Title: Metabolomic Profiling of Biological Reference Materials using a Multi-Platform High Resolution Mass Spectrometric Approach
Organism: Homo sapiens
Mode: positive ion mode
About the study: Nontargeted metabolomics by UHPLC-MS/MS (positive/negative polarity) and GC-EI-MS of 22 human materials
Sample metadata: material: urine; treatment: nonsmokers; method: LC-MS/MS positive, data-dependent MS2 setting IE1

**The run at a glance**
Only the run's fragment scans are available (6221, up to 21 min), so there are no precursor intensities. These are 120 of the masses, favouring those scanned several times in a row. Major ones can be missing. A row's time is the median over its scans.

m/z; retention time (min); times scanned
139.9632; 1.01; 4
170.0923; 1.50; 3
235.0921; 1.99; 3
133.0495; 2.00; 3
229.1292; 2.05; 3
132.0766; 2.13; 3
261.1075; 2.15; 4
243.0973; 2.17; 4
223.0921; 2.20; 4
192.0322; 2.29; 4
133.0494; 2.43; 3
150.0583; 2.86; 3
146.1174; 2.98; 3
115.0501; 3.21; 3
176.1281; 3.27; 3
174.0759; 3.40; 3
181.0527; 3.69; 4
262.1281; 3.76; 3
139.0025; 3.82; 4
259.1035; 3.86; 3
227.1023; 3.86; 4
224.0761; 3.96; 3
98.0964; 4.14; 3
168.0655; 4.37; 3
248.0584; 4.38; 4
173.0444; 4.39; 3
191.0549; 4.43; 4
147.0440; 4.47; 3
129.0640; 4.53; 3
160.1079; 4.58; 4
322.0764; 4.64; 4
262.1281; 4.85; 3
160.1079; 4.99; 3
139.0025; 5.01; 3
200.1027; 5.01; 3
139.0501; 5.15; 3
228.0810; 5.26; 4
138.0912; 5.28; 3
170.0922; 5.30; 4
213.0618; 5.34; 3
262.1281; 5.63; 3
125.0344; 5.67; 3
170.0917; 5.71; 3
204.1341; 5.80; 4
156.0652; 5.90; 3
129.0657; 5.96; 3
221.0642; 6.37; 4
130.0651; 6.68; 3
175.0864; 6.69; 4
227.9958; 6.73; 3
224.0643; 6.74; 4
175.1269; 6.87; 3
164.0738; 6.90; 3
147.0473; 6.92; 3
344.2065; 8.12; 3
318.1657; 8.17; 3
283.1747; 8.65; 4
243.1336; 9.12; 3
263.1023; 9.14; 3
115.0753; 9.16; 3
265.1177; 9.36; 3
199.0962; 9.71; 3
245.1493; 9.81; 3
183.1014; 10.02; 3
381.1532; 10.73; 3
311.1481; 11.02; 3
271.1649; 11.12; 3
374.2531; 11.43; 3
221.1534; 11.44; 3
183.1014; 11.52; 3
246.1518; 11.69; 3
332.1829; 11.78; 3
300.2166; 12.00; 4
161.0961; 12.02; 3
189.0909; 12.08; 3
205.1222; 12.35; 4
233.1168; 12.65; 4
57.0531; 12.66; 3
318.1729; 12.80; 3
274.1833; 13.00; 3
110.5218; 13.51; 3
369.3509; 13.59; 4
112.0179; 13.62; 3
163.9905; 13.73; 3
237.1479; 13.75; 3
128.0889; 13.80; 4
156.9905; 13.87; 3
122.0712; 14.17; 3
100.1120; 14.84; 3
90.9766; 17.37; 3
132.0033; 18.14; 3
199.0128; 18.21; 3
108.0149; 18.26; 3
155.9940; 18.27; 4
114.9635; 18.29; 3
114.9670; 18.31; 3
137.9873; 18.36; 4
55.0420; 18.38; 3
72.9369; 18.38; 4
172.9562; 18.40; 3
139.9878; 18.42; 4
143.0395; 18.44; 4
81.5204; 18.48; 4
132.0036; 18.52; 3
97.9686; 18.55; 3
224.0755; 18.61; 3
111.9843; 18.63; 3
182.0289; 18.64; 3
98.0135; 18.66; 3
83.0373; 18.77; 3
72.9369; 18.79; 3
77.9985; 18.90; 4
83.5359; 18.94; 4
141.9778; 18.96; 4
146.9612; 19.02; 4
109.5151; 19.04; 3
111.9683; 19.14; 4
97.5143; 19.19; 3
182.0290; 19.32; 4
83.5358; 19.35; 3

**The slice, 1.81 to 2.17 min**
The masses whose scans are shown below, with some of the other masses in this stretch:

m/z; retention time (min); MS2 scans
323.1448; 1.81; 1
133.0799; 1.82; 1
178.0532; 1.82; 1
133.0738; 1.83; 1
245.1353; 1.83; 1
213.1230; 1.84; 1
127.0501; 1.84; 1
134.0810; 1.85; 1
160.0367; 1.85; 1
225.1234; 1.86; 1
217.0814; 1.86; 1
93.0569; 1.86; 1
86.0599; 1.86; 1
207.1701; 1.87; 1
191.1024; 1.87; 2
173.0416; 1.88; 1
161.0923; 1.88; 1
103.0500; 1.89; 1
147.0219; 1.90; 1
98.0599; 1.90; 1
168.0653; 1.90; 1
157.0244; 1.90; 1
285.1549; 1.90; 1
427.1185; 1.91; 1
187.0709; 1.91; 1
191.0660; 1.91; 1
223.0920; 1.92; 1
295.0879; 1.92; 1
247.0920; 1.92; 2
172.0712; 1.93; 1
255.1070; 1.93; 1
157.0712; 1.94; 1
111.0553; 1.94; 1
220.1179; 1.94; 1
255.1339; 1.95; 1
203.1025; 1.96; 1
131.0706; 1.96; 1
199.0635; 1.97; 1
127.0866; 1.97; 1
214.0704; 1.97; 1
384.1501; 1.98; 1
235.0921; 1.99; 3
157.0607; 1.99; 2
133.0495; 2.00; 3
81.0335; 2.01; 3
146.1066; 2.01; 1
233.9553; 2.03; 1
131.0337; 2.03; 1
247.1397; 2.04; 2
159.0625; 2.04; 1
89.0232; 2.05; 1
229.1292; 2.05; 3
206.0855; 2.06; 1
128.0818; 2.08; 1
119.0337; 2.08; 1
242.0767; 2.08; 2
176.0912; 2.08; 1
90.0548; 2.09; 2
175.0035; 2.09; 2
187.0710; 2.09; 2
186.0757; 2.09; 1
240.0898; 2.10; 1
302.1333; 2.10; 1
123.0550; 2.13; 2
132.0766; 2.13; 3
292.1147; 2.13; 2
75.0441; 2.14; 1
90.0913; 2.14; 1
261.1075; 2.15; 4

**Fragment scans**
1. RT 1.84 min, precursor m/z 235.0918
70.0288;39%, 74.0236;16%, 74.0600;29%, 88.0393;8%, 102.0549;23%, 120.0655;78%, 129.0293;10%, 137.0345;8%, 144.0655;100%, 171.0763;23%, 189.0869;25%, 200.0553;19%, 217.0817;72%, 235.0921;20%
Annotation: [M+H]+ of C8H14N2O6; a weak lead is beta-aspartyl-threonine, CC(O)C(NC(=O)CC(N)C(=O)O)C(=O)O or something close to it.
Candidates for C8H14N2O6 [M+H]+, with the chance of each:
beta-aspartyl-threonine, CC(O)C(NC(=O)CC(N)C(=O)O)C(=O)O (38%)
aspartylthreonine, CC(O)C(NC(=O)C(N)CC(=O)O)C(=O)O (9%)
other (53%)
Assigned peaks:
m/z 70.0288 C3H4NO+
m/z 74.0236 C2H4NO2+
m/z 74.0600 C3H8NO+
m/z 88.0393 C3H6NO2+
m/z 102.0549 C4H8NO2+
m/z 120.0655 C4H10NO3+
m/z 129.0293 C4H5N2O3+
m/z 137.0345 C6H5N2O2+
m/z 144.0655 C6H10NO3+ loss of C2H5NO3
m/z 171.0763 C7H11N2O3+ loss of CH2O2 + H2O
m/z 189.0869 C7H13N2O4+ loss of CH2O2
m/z 200.0553 C8H10NO5+ loss of H2O + NH3
m/z 217.0817 C8H13N2O5+ loss of H2O
m/z 235.0921 C8H15N2O6+ (precursor)

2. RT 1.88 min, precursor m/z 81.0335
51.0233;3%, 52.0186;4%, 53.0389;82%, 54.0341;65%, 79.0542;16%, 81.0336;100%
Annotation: Composition C5H5O+; not identified further.
Candidates, with the chance of each:
cyclopent-2-yn-1-one, O=C1C#CCC1 as [M+H]+ (6%)
Furfuryl alcohol, OCc1ccco1 as [M+H-H2O]+ (5%)
other (89%)
Assigned peaks:
m/z 53.0389 C4H5+ loss of CO
m/z 81.0336 C5H5O+ (precursor)

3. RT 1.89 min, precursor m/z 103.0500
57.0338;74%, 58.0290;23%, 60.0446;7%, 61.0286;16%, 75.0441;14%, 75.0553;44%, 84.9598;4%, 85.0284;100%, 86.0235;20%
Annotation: Composition C3H7N2O2+; not identified further.

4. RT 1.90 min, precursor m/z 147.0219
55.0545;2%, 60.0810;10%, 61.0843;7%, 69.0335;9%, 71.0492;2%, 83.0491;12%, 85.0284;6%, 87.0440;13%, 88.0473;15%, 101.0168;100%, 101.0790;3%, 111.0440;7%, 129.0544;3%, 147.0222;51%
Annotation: C4H7N2O2S+; most likely C4H6N2O2S as [M+H]+. No structure assigned.
Candidates for C4H6N2O2S [M+H]+, with the chance of each:
2-Aminothiazoline-4-carboxylic acid, NC1=NC(C(=O)O)CS1 (44%)
other (56%)
Assigned peaks:
m/z 69.0335 C4H5O+ loss of H2N2OS
m/z 85.0284 C4H5O2+ loss of H2N2S
m/z 87.0440 C4H7O2+ loss of N2S
m/z 101.0168 C3H5N2S+ loss of CH2O2
m/z 147.0222 C4H7N2O2S+ (precursor)

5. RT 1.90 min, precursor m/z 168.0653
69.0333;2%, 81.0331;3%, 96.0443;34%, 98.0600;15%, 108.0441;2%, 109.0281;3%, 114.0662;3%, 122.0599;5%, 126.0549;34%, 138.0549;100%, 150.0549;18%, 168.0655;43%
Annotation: Composition C8H10NO3+; not identified further.
Assigned peaks:
m/z 96.0443 C5H6NO+ loss of C3H4O2
m/z 98.0600 C5H8NO+ loss of C3H2O2
m/z 122.0599 C7H8NO+ loss of CH2O2
m/z 126.0549 C6H8NO2+ loss of C2H2O
m/z 138.0549 C7H8NO2+ loss of CH2O
m/z 150.0549 C8H8NO2+ loss of H2O
m/z 168.0655 C8H10NO3+ (precursor)

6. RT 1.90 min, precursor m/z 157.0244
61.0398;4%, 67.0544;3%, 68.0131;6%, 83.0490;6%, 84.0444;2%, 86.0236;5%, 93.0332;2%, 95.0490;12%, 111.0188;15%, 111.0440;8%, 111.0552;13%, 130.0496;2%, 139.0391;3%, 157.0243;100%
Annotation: C5H5N2O4+; most likely C5H4N2O4 as [M+H]+. No structure assigned.

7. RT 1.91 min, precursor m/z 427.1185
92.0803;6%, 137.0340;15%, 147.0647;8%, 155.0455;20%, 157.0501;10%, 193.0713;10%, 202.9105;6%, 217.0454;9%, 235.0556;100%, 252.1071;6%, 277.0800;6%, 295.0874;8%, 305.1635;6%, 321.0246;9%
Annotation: Fragments with one fitting formula: 155.0455 C6H7N2O3+, 137.0340 C6H5N2O2+.

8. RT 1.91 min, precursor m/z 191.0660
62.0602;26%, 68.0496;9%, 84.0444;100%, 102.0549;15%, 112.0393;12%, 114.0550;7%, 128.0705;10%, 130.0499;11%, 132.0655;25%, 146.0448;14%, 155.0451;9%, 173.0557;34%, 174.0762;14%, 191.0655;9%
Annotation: [M+H]+ of C6H10N2O5; a weak lead is 5-[(1S,2R)-1,2,3-trihydroxypropyl]imidazolidine-2,4-dione, O=C1NC(=O)C(C(O)C(O)CO)N1 or something close to it.
Candidates for C6H10N2O5 [M+H]+, with the chance of each:
5-[(1S,2R)-1,2,3-trihydroxypropyl]imidazolidine-2,4-dione, O=C1NC(=O)C(C(O)C(O)CO)N1 (26%)
other (74%)
Assigned peaks:
m/z 62.0602 C2H8NO+
m/z 68.0496 C4H6N+
m/z 84.0444 C4H6NO+
m/z 102.0549 C4H8NO2+ loss of C2H3NO3
m/z 112.0393 C5H6NO2+ loss of CH5NO3
m/z 114.0550 C5H8NO2+ loss of CH3NO3
m/z 130.0499 C5H8NO3+ loss of CH3NO2
m/z 132.0655 C5H10NO3+ loss of CHNO2
m/z 146.0448 C5H8NO4+ loss of CH3NO
m/z 155.0451 C6H7N2O3+ loss of 2 H2O
m/z 173.0557 C6H9N2O4+ loss of H2O
m/z 191.0655 C6H11N2O5+ (precursor)

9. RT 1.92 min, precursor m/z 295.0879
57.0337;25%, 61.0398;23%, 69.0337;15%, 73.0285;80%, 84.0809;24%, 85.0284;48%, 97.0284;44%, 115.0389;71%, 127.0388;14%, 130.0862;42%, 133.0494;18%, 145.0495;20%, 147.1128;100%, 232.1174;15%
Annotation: Fragments with one fitting formula: 85.0284 C4H5O2+, 84.0809 C5H10N+, 73.0285 C3H5O2+, 69.0337 C4H5O+, 57.0337 C3H5O+. Often a marker: 84.0809 (lysine or pipecolate immonium); isomers are possible. Tentative formulas, best first: C8H15N4O8+ 0.50.

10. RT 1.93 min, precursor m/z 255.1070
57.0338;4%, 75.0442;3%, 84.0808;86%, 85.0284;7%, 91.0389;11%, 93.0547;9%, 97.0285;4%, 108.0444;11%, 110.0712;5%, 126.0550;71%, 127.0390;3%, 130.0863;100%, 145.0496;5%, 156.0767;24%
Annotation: Fragments with one fitting formula: 156.0767 C6H10N3O2+, 130.0863 C6H12NO2+, 126.0550 C6H8NO2+, 108.0444 C6H6NO+, 93.0547 C3H9O3+, 91.0389 C3H7O3+, 84.0808 C5H10N+. Often a marker: 84.0808 (lysine or pipecolate immonium); isomers are possible.

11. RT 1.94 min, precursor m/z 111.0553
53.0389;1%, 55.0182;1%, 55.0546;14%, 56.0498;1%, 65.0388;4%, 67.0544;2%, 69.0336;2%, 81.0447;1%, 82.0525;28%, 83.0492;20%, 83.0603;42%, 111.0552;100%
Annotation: Composition C5H7N2O+; not identified further. Class: Azoles. Possibly formed in the source.
Assigned peaks:
m/z 55.0546 C4H7+ loss of CN2O
m/z 83.0603 C4H7N2+ loss of CO
m/z 111.0552 C5H7N2O+ (precursor)

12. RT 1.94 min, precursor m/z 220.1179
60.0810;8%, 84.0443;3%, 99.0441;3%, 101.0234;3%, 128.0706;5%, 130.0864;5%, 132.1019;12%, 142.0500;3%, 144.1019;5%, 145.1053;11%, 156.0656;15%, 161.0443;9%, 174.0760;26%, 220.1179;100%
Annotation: Composition C9H18NO5+; not identified further.
Assigned peaks:
m/z 60.0810 C3H10N+
m/z 84.0443 C4H6NO+
m/z 99.0441 C5H7O2+
m/z 101.0234 C4H5O3+
m/z 128.0706 C6H10NO2+ loss of C3H8O3
m/z 130.0864 C6H12NO2+ loss of C3H6O3
m/z 132.1019 C6H14NO2+ loss of C3H4O3
m/z 142.0500 C6H8NO3+
m/z 144.1019 C7H14NO2+ loss of C2H4O3
m/z 156.0656 C7H10NO3+
m/z 161.0443 C6H9O5+ loss of C3H9N
m/z 174.0760 C7H12NO4+ loss of C2H6O
m/z 220.1179 C9H18NO5+ (precursor)

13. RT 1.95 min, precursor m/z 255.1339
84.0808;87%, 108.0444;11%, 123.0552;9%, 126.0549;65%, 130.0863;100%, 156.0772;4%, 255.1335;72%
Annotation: C12H19N2O4+; most likely C12H18N2O4 as [M+H]+. No structure assigned.
Candidates, with the chance of each:
NC(CCCC[n+]1cc(O)cc(CO)c1)C(=O)O as [M]+ (12%)
Pyridosine, Cc1cc(=O)c(O)cn1CCCCC(N)C(=O)O as [M+H]+ (10%)
Cc1c(O)c(=O)ccn1CCCCC(N)C(=O)O as [M+H]+ (4%)
other (74%)
Assigned peaks:
m/z 84.0808 C5H10N+
m/z 108.0444 C6H6NO+
m/z 123.0552 C6H7N2O+
m/z 126.0549 C6H8NO2+
m/z 130.0863 C6H12NO2+
m/z 255.1335 C12H19N2O4+ (precursor)

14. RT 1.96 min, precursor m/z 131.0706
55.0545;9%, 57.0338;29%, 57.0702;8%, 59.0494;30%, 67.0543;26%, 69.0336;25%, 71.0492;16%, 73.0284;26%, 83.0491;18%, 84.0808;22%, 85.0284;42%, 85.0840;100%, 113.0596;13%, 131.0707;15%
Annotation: Losses from the precursor: H2O to 113.0596, C2H6O to 85.0284, C2H4O2 to 71.0492, CH2O2 + H2O to 67.0543. Fragments with one fitting formula: 113.0596 C6H9O2+, 85.0284 C4H5O2+, 83.0491 C5H7O+, 73.0284 C3H5O2+, 71.0492 C4H7O+, 69.0336 C4H5O+, 67.0543 C5H7+, 59.0494 C3H7O+, 57.0702 C4H9+, 57.0338 C3H5O+, 55.0545 C4H7+.

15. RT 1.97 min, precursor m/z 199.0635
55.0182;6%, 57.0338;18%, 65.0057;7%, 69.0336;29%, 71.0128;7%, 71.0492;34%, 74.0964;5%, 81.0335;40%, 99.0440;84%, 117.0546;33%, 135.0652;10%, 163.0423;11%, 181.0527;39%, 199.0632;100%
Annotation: Best ion formula, uncertain: C6H15O5S+.
Candidates for C6H14O5S [M+H]+, with the chance of each:
5-methylsulfanyloxypentane-1,2,3,4-tetrol, CSOCC(O)C(O)C(O)CO (19%)
CS(=O)CC(O)C(O)C(O)CO (in silico) (11%)
other (70%)
Assigned peaks:
m/z 55.0182 C3H3O+
m/z 57.0338 C3H5O+
m/z 65.0057 CH5OS+
m/z 69.0336 C4H5O+
m/z 71.0128 C3H3O2+
m/z 71.0492 C4H7O+
m/z 81.0335 C5H5O+
m/z 99.0440 C5H7O2+
m/z 117.0546 C5H9O3+
m/z 135.0652 C5H11O4+ loss of CH4OS
m/z 163.0423 C6H11O3S+ loss of 2 H2O
m/z 181.0527 C6H13O4S+ loss of H2O
m/z 199.0632 C6H15O5S+ (precursor)

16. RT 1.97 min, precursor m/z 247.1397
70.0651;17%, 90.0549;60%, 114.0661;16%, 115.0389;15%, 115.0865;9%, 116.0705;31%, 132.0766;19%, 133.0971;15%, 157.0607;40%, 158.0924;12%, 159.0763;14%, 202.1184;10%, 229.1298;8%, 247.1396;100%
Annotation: C9H19N4O4+; most likely C9H18N4O4 as [M+H]+. No structure assigned. Class: Carboxylic acids and derivatives.
Assigned peaks:
m/z 70.0651 C4H8N+
m/z 90.0549 C3H8NO2+
m/z 114.0661 C4H8N3O+
m/z 115.0389 C5H7O3+
m/z 115.0865 C5H11N2O+
m/z 116.0705 C5H10NO2+
m/z 132.0766 C4H10N3O2+
m/z 133.0971 C5H13N2O2+
m/z 157.0607 C6H9N2O3+ loss of C3H10N2O
m/z 158.0924 C6H12N3O2+ loss of C3H7NO2
m/z 159.0763 C6H11N2O3+ loss of C3H8N2O
m/z 202.1184 C8H16N3O3+ loss of CH3NO
m/z 229.1298 C9H17N4O3+ loss of H2O
m/z 247.1396 C9H19N4O4+ (precursor)

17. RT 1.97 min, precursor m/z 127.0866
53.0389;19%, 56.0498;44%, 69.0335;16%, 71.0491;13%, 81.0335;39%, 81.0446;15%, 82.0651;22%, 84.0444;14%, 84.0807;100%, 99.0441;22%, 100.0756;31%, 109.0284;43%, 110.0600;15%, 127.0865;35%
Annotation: Composition C6H11N2O+; not identified further.
Assigned peaks:
m/z 53.0389 C4H5+ loss of C2H6N2O
m/z 56.0498 C3H6N+ loss of C3H5NO
m/z 69.0335 C4H5O+ loss of C2H6N2
m/z 71.0491 C4H7O+ loss of C2H4N2
m/z 81.0335 C5H5O+ loss of CH6N2
m/z 81.0446 C4H5N2+ loss of C2H6O
m/z 82.0651 C5H8N+ loss of CH3NO
m/z 84.0444 C4H6NO+ loss of C2H5N
m/z 84.0807 C5H10N+ loss of HNCO
m/z 100.0756 C5H10NO+ loss of HCN
m/z 110.0600 C6H8NO+ loss of NH3
m/z 127.0865 C6H11N2O+ (precursor)

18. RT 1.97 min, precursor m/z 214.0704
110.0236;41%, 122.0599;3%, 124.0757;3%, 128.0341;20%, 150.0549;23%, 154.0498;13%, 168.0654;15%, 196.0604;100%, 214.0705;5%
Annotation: C9H12NO5+; most likely C9H11NO5 as [M+H]+. No structure assigned.
Assigned peaks:
m/z 110.0236 C5H4NO2+
m/z 128.0341 C5H6NO3+ loss of C4H6O2
m/z 150.0549 C8H8NO2+ loss of CH2O2 + H2O
m/z 154.0498 C7H8NO3+ loss of C2H4O2
m/z 168.0654 C8H10NO3+ loss of CH2O2
m/z 196.0604 C9H10NO4+ loss of H2O
m/z 214.0705 C9H12NO5+ (precursor)

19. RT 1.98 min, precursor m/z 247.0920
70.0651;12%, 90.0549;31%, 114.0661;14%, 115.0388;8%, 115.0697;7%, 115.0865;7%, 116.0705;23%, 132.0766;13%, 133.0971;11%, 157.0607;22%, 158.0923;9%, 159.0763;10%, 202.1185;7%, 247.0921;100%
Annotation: Best ion formula, uncertain: C9H15N2O6+.
Candidates, with the chance of each:
NC(=O)CC(NC1OC(CO)C(O)C1O)C(=O)O as [M+H-H2O]+ (9%)
5,6-Dihydrouridine, O=C1CCN(C2OC(CO)C(O)C2O)C(=O)N1 as [M+H]+ (8%)
other (83%)
Assigned peaks:
m/z 70.0651 C4H8N+
m/z 90.0549 C3H8NO2+
m/z 115.0388 C5H7O3+
m/z 115.0865 C5H11N2O+
m/z 116.0705 C5H10NO2+
m/z 133.0971 C5H13N2O2+
m/z 157.0607 C6H9N2O3+ loss of C3H6O3
m/z 159.0763 C6H11N2O3+ loss of C3H4O3
m/z 247.0921 C9H15N2O6+ (precursor)

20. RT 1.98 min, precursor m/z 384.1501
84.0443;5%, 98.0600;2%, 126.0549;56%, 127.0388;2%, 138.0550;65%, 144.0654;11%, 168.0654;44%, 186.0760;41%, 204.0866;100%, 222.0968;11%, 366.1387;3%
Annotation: [M+H]+ of C14H25NO11: Gal.beta.1-4GlcNAc, CC(=O)NC1C(O)OC(CO)C(OC2OC(CO)C(O)C(O)C2O)C1O, or an isomer much like it. Class: Organooxygen compounds.
Candidates for C14H25NO11 [M+H]+, with the chance of each:
Gal.beta.1-4GlcNAc, CC(=O)NC1C(O)OC(CO)C(OC2OC(CO)C(O)C(O)C2O)C1O (28%)
Glycan Lacto-N-biose, CC(=O)NC1C(O)OC(CO)C(O)C1OC1OC(CO)C(O)C(O)C1O (14%)
beta-Galp-(1->6)-GlcNAcp, CC(=O)NC1C(O)OC(COC2OC(CO)C(O)C(O)C2O)C(O)C1O (7%)
beta-GalpNAc-(1->2)-Galp, CC(=O)NC1C(OC2C(O)OC(CO)C(O)C2O)OC(CO)C(O)C1O (3%)
other (48%)
Assigned peaks:
m/z 84.0443 C4H6NO+
m/z 126.0549 C6H8NO2+
m/z 138.0550 C7H8NO2+
m/z 144.0654 C6H10NO3+
m/z 168.0654 C8H10NO3+
m/z 186.0760 C8H12NO4+
m/z 204.0866 C8H14NO5+
m/z 222.0968 C8H16NO6+

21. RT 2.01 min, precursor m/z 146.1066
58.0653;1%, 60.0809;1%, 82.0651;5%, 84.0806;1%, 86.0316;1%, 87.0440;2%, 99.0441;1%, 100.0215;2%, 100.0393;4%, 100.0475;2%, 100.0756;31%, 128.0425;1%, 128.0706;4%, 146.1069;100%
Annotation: Fragments with one fitting formula: 100.0756 C5H10NO+, 87.0440 C4H7O2+.

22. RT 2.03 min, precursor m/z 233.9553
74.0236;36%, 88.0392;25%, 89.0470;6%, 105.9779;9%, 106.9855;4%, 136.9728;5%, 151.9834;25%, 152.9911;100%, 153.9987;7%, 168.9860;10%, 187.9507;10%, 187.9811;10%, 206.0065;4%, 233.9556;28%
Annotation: C3H8NO5S3+; most likely C3H7NO5S3 as [M+H]+. No structure assigned. Class: Carboxylic acids and derivatives.
Assigned peaks:
m/z 74.0236 C2H4NO2+
m/z 88.0392 C3H6NO2+
m/z 136.9728 C3H5O2S2+ loss of H3NO3S
m/z 151.9834 C3H6NO2S2+ loss of H2O3S
m/z 153.9987 C3H8NO2S2+ loss of SO3
m/z 187.9507 C2H6NO3S3+ loss of CH2O2
m/z 233.9556 C3H8NO5S3+ (precursor)

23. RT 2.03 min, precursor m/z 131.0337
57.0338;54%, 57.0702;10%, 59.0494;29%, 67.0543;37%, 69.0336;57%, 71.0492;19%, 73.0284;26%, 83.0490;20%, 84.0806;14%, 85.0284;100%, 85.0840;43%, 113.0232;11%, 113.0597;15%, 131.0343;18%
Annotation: The ion is best explained as C5H7O4+.
Assigned peaks:
m/z 57.0338 C3H5O+ loss of C2H2O3
m/z 59.0494 C3H7O+ loss of C2O3
m/z 69.0336 C4H5O+ loss of CH2O3
m/z 73.0284 C3H5O2+ loss of C2H2O2
m/z 85.0284 C4H5O2+ loss of CH2O2
m/z 113.0232 C5H5O3+ loss of H2O
m/z 131.0343 C5H7O4+ (precursor)

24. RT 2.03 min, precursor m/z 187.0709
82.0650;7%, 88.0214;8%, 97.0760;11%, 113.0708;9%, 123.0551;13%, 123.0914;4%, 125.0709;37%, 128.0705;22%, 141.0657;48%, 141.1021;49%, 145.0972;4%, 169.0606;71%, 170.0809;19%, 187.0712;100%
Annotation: C7H11N2O4+; most likely C7H10N2O4 as [M+H]+. No structure assigned.
Assigned peaks:
m/z 82.0650 C5H8N+
m/z 97.0760 C5H9N2+ loss of C2H2O4
m/z 113.0708 C5H9N2O+ loss of C2H2O3
m/z 123.0551 C6H7N2O+ loss of CH2O2 + H2O
m/z 125.0709 C6H9N2O+ loss of CH2O3
m/z 128.0705 C6H10NO2+ loss of CHNO2
m/z 141.0657 C6H9N2O2+ loss of CH2O2
m/z 169.0606 C7H9N2O3+ loss of H2O
m/z 187.0712 C7H11N2O4+ (precursor)

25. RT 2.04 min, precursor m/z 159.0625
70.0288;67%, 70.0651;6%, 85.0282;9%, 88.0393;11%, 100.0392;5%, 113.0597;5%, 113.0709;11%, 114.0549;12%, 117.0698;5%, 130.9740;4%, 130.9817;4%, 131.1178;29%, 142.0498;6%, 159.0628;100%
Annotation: Best ion formula, uncertain: C5H12NaO4+. This spectrum alone may not be enough to confirm it. Much of the strong signal is not assigned to this ion.

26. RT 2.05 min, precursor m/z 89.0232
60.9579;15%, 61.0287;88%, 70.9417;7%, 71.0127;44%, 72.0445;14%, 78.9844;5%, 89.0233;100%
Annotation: C3H5O3+; most likely C3H4O3 as [M+H]+. No structure assigned.
Candidates for C3H4O3 [M+H]+, with the chance of each:
Pyruvic acid, CC(=O)C(=O)O (46%)
3-Oxopropanoic acid, O=CCC(=O)O (7%)
other (47%)
Assigned peaks:
m/z 61.0287 C2H5O2+ loss of CO
m/z 71.0127 C3H3O2+ loss of H2O
m/z 89.0233 C3H5O3+ (precursor)

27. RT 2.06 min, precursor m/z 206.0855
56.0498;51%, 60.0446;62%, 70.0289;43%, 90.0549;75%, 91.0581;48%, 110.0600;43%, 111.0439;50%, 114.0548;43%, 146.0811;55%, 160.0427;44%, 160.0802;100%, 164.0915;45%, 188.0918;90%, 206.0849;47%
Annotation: Losses from the precursor: CH2O2 to 160.0802, C2H6O to 160.0427. Fragments with one fitting formula: 146.0811 C6H12NO3+, 114.0548 C5H8NO2+, 90.0549 C3H8NO2+, 70.0289 C3H4NO+, 60.0446 C2H6NO+, 56.0498 C3H6N+.

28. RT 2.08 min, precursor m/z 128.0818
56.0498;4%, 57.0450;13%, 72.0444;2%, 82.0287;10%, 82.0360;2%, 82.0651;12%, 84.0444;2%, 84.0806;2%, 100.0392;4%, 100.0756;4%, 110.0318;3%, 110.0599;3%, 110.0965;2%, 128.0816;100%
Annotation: Composition C5H10N3O+; not identified further.
Assigned peaks:
m/z 56.0498 C3H6N+ loss of C2H4N2O
m/z 57.0450 C2H5N2+ loss of C3H5NO
m/z 72.0444 C3H6NO+ loss of C2H4N2
m/z 82.0287 C4H4NO+ loss of CH6N2
m/z 84.0444 C4H6NO+ loss of CH4N2
m/z 128.0816 C5H10N3O+ (precursor)

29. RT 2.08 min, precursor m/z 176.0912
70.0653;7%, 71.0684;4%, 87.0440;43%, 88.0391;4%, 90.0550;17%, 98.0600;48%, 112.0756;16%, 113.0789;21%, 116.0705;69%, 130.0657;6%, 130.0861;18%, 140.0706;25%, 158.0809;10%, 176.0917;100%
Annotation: [M+H]+ of C7H13NO4; best candidate, uncertain: Spermidic acid, O=C(O)CCCNCCC(=O)O. Class: Carboxylic acids and derivatives.
Candidates for C7H13NO4 [M+H]+, with the chance of each:
Spermidic acid, O=C(O)CCCNCCC(=O)O (68%)
other (32%)
Assigned peaks:
m/z 70.0653 C4H8N+
m/z 87.0440 C4H7O2+ loss of C3H7NO2
m/z 88.0391 C3H6NO2+ loss of C4H8O2
m/z 90.0550 C3H8NO2+ loss of C4H6O2
m/z 98.0600 C5H8NO+ loss of C2H6O3
m/z 112.0756 C6H10NO+ loss of CH2O2 + H2O
m/z 116.0705 C5H10NO2+ loss of C2H4O2
m/z 130.0861 C6H12NO2+ loss of CH2O2
m/z 140.0706 C7H10NO2+ loss of 2 H2O
m/z 158.0809 C7H12NO3+ loss of H2O
m/z 176.0917 C7H14NO4+ (precursor)

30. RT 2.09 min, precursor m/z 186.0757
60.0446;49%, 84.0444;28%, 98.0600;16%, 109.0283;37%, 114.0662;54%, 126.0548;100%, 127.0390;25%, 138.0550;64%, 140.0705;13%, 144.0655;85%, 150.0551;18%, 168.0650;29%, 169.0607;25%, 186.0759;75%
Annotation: Composition C8H12NO4+; not identified further.
Assigned peaks:
m/z 60.0446 C2H6NO+
m/z 84.0444 C4H6NO+
m/z 98.0600 C5H8NO+ loss of C3H4O3
m/z 109.0283 C6H5O2+ loss of C2H7NO2
m/z 126.0548 C6H8NO2+ loss of C2H4O2
m/z 127.0390 C6H7O3+ loss of C2H5NO
m/z 138.0550 C7H8NO2+ loss of CH4O2
m/z 140.0705 C7H10NO2+ loss of CH2O2
m/z 144.0655 C6H10NO3+ loss of C2H2O
m/z 150.0551 C8H8NO2+ loss of 2 H2O
m/z 168.0650 C8H10NO3+ loss of H2O
m/z 186.0759 C8H12NO4+ (precursor)

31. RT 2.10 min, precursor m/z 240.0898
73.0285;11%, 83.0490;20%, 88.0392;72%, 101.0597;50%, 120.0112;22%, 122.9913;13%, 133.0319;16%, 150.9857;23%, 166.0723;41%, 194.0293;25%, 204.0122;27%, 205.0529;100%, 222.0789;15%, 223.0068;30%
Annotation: C8H18NO5S+; most likely C8H17NO5S as [M+H]+. No structure assigned. Class: Carboxylic acids and derivatives.
Candidates for C8H17NO5S [M+H]+, with the chance of each:
NC(CSCC(O)CC(O)CO)C(=O)O (in silico) (5%)
NC(CSCCC(O)C(O)CO)C(=O)O (in silico) (5%)
other (90%)
Assigned peaks:
m/z 73.0285 C3H5O2+
m/z 83.0490 C5H7O+
m/z 88.0392 C3H6NO2+
m/z 101.0597 C5H9O2+
m/z 120.0112 C3H6NO2S+
m/z 133.0319 C5H9O2S+
m/z 205.0529 C8H13O4S+ loss of H2O + NH3
m/z 222.0789 C8H16NO4S+ loss of H2O

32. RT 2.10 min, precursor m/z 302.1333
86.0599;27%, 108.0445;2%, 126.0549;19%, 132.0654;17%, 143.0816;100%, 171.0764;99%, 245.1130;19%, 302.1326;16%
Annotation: [M+H]+ of C12H19N3O6; probably NCC(=O)N1CC(O)CC1C(=O)N1CC(O)CC1C(=O)O or a near isomer. Class: Carboxylic acids and derivatives.
Assigned peaks:
m/z 86.0599 C4H8NO+
m/z 126.0549 C6H8NO2+
m/z 132.0654 C5H10NO3+
m/z 143.0816 C6H11N2O2+
m/z 171.0764 C7H11N2O3+
m/z 245.1130 C10H17N2O5+ loss of C2H3NO
m/z 302.1326 C12H20N3O6+ (precursor)

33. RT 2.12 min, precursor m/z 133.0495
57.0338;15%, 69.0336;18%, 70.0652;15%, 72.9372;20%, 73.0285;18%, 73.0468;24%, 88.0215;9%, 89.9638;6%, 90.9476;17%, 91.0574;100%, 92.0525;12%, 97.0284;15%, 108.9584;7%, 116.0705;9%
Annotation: Losses from the precursor: 2 H2O to 97.0284, C2H4O2 to 73.0285, CH2O2 + H2O to 69.0336. Fragments with one fitting formula: 73.0285 C3H5O2+, 70.0652 C4H8N+, 69.0336 C4H5O+, 57.0338 C3H5O+.

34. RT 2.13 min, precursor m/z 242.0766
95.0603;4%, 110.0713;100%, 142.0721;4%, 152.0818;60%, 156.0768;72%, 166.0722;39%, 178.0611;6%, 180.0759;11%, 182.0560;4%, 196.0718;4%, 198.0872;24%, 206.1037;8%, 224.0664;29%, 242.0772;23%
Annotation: C9H12N3O5+; most likely C9H11N3O5 as [M+H]+. No structure assigned. Class: Carboxylic acids and derivatives.
Candidates for C9H11N3O5 [M+H]+, with the chance of each:
O=C(O)CC(=O)NC(Cc1cnc[nH]1)C(=O)O (in silico) (22%)
other (78%)
Assigned peaks:
m/z 95.0603 C5H7N2+
m/z 110.0713 C5H8N3+
m/z 152.0818 C7H10N3O+ loss of C2H2O4
m/z 156.0768 C6H10N3O2+ loss of C3H2O3
m/z 178.0611 C8H8N3O2+ loss of CH2O2 + H2O
m/z 180.0759 C8H10N3O2+ loss of CH2O3
m/z 182.0560 C7H8N3O3+ loss of C2H4O2
m/z 196.0718 C8H10N3O3+ loss of CH2O2
m/z 198.0872 C8H12N3O3+ loss of CO2
m/z 224.0664 C9H10N3O4+ loss of H2O
m/z 242.0772 C9H12N3O5+ (precursor)

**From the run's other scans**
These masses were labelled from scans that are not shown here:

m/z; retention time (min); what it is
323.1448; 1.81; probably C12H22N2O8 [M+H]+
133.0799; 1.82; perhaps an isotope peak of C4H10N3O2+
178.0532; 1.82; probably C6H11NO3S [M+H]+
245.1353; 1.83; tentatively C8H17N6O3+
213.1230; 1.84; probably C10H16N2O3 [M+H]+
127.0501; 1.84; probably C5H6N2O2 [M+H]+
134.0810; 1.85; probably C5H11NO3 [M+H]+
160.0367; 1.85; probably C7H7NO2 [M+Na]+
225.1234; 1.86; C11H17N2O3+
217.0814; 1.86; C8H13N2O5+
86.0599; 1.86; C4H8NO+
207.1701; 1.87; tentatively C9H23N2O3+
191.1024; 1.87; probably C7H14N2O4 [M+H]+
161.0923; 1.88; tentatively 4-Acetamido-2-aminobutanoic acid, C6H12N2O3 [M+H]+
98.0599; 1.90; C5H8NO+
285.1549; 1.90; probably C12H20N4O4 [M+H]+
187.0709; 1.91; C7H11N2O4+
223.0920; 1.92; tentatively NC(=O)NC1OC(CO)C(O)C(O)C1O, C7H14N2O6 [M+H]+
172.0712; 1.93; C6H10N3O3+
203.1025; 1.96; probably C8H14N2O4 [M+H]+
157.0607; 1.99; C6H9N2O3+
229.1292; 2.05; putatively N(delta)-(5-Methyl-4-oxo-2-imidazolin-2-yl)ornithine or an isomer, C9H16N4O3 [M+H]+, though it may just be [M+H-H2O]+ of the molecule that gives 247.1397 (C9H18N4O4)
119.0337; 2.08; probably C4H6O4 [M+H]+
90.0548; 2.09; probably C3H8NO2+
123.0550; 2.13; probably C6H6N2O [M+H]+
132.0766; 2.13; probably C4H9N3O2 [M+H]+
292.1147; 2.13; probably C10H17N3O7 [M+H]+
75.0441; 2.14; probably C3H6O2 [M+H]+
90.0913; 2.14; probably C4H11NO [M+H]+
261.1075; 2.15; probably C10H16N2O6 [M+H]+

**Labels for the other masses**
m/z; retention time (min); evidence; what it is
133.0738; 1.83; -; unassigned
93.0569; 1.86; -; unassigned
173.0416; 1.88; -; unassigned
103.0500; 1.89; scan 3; probably C3H7N2O2+
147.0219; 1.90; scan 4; probably C4H6N2O2S [M+H]+
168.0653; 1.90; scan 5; C8H10NO3+
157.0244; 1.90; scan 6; probably C5H4N2O4 [M+H]+
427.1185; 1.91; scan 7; unassigned
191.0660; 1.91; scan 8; tentatively 5-[(1S,2R)-1,2,3-trihydroxypropyl]imidazolidine-2,4-dione or an isomer, C6H10N2O5 [M+H]+
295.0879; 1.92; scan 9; unassigned
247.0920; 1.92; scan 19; tentatively C9H15N2O6+
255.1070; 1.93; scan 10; unassigned
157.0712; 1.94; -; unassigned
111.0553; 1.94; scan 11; C5H7N2O+
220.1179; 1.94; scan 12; C9H18NO5+
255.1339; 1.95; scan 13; probably C12H18N2O4 [M+H]+
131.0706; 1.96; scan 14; unassigned
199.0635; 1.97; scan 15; tentatively C6H15O5S+
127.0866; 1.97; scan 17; C6H11N2O+
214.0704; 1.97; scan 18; probably C9H11NO5 [M+H]+
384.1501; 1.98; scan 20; Gal.beta.1-4GlcNAc or an isomer, C14H25NO11 [M+H]+
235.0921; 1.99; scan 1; tentatively beta-aspartyl-threonine or an isomer, C8H14N2O6 [M+H]+
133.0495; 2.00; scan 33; unassigned
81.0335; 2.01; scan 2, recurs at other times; C5H5O+ (perhaps background, or a peak's tail)
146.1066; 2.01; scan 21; unassigned
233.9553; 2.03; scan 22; probably C3H7NO5S3 [M+H]+
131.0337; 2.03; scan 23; C5H7O4+
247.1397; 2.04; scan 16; probably C9H18N4O4 [M+H]+
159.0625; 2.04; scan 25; tentatively C5H12NaO4+ (the spectrum may be mixed)
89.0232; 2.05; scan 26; probably C3H4O3 [M+H]+
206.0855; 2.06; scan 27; unassigned
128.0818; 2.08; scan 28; C5H10N3O+
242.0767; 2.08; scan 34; probably C9H11N3O5 [M+H]+
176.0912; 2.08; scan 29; tentatively Spermidic acid, C7H13NO4 [M+H]+
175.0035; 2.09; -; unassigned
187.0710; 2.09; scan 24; probably C7H10N2O4 [M+H]+
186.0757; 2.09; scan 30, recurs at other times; C8H12NO4+ (perhaps background, or a peak's tail)
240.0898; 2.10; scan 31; probably C8H17NO5S [M+H]+
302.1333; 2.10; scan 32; likely NCC(=O)N1CC(O)CC1C(=O)N1CC(O)CC1C(=O)O or an isomer, C12H19N3O6 [M+H]+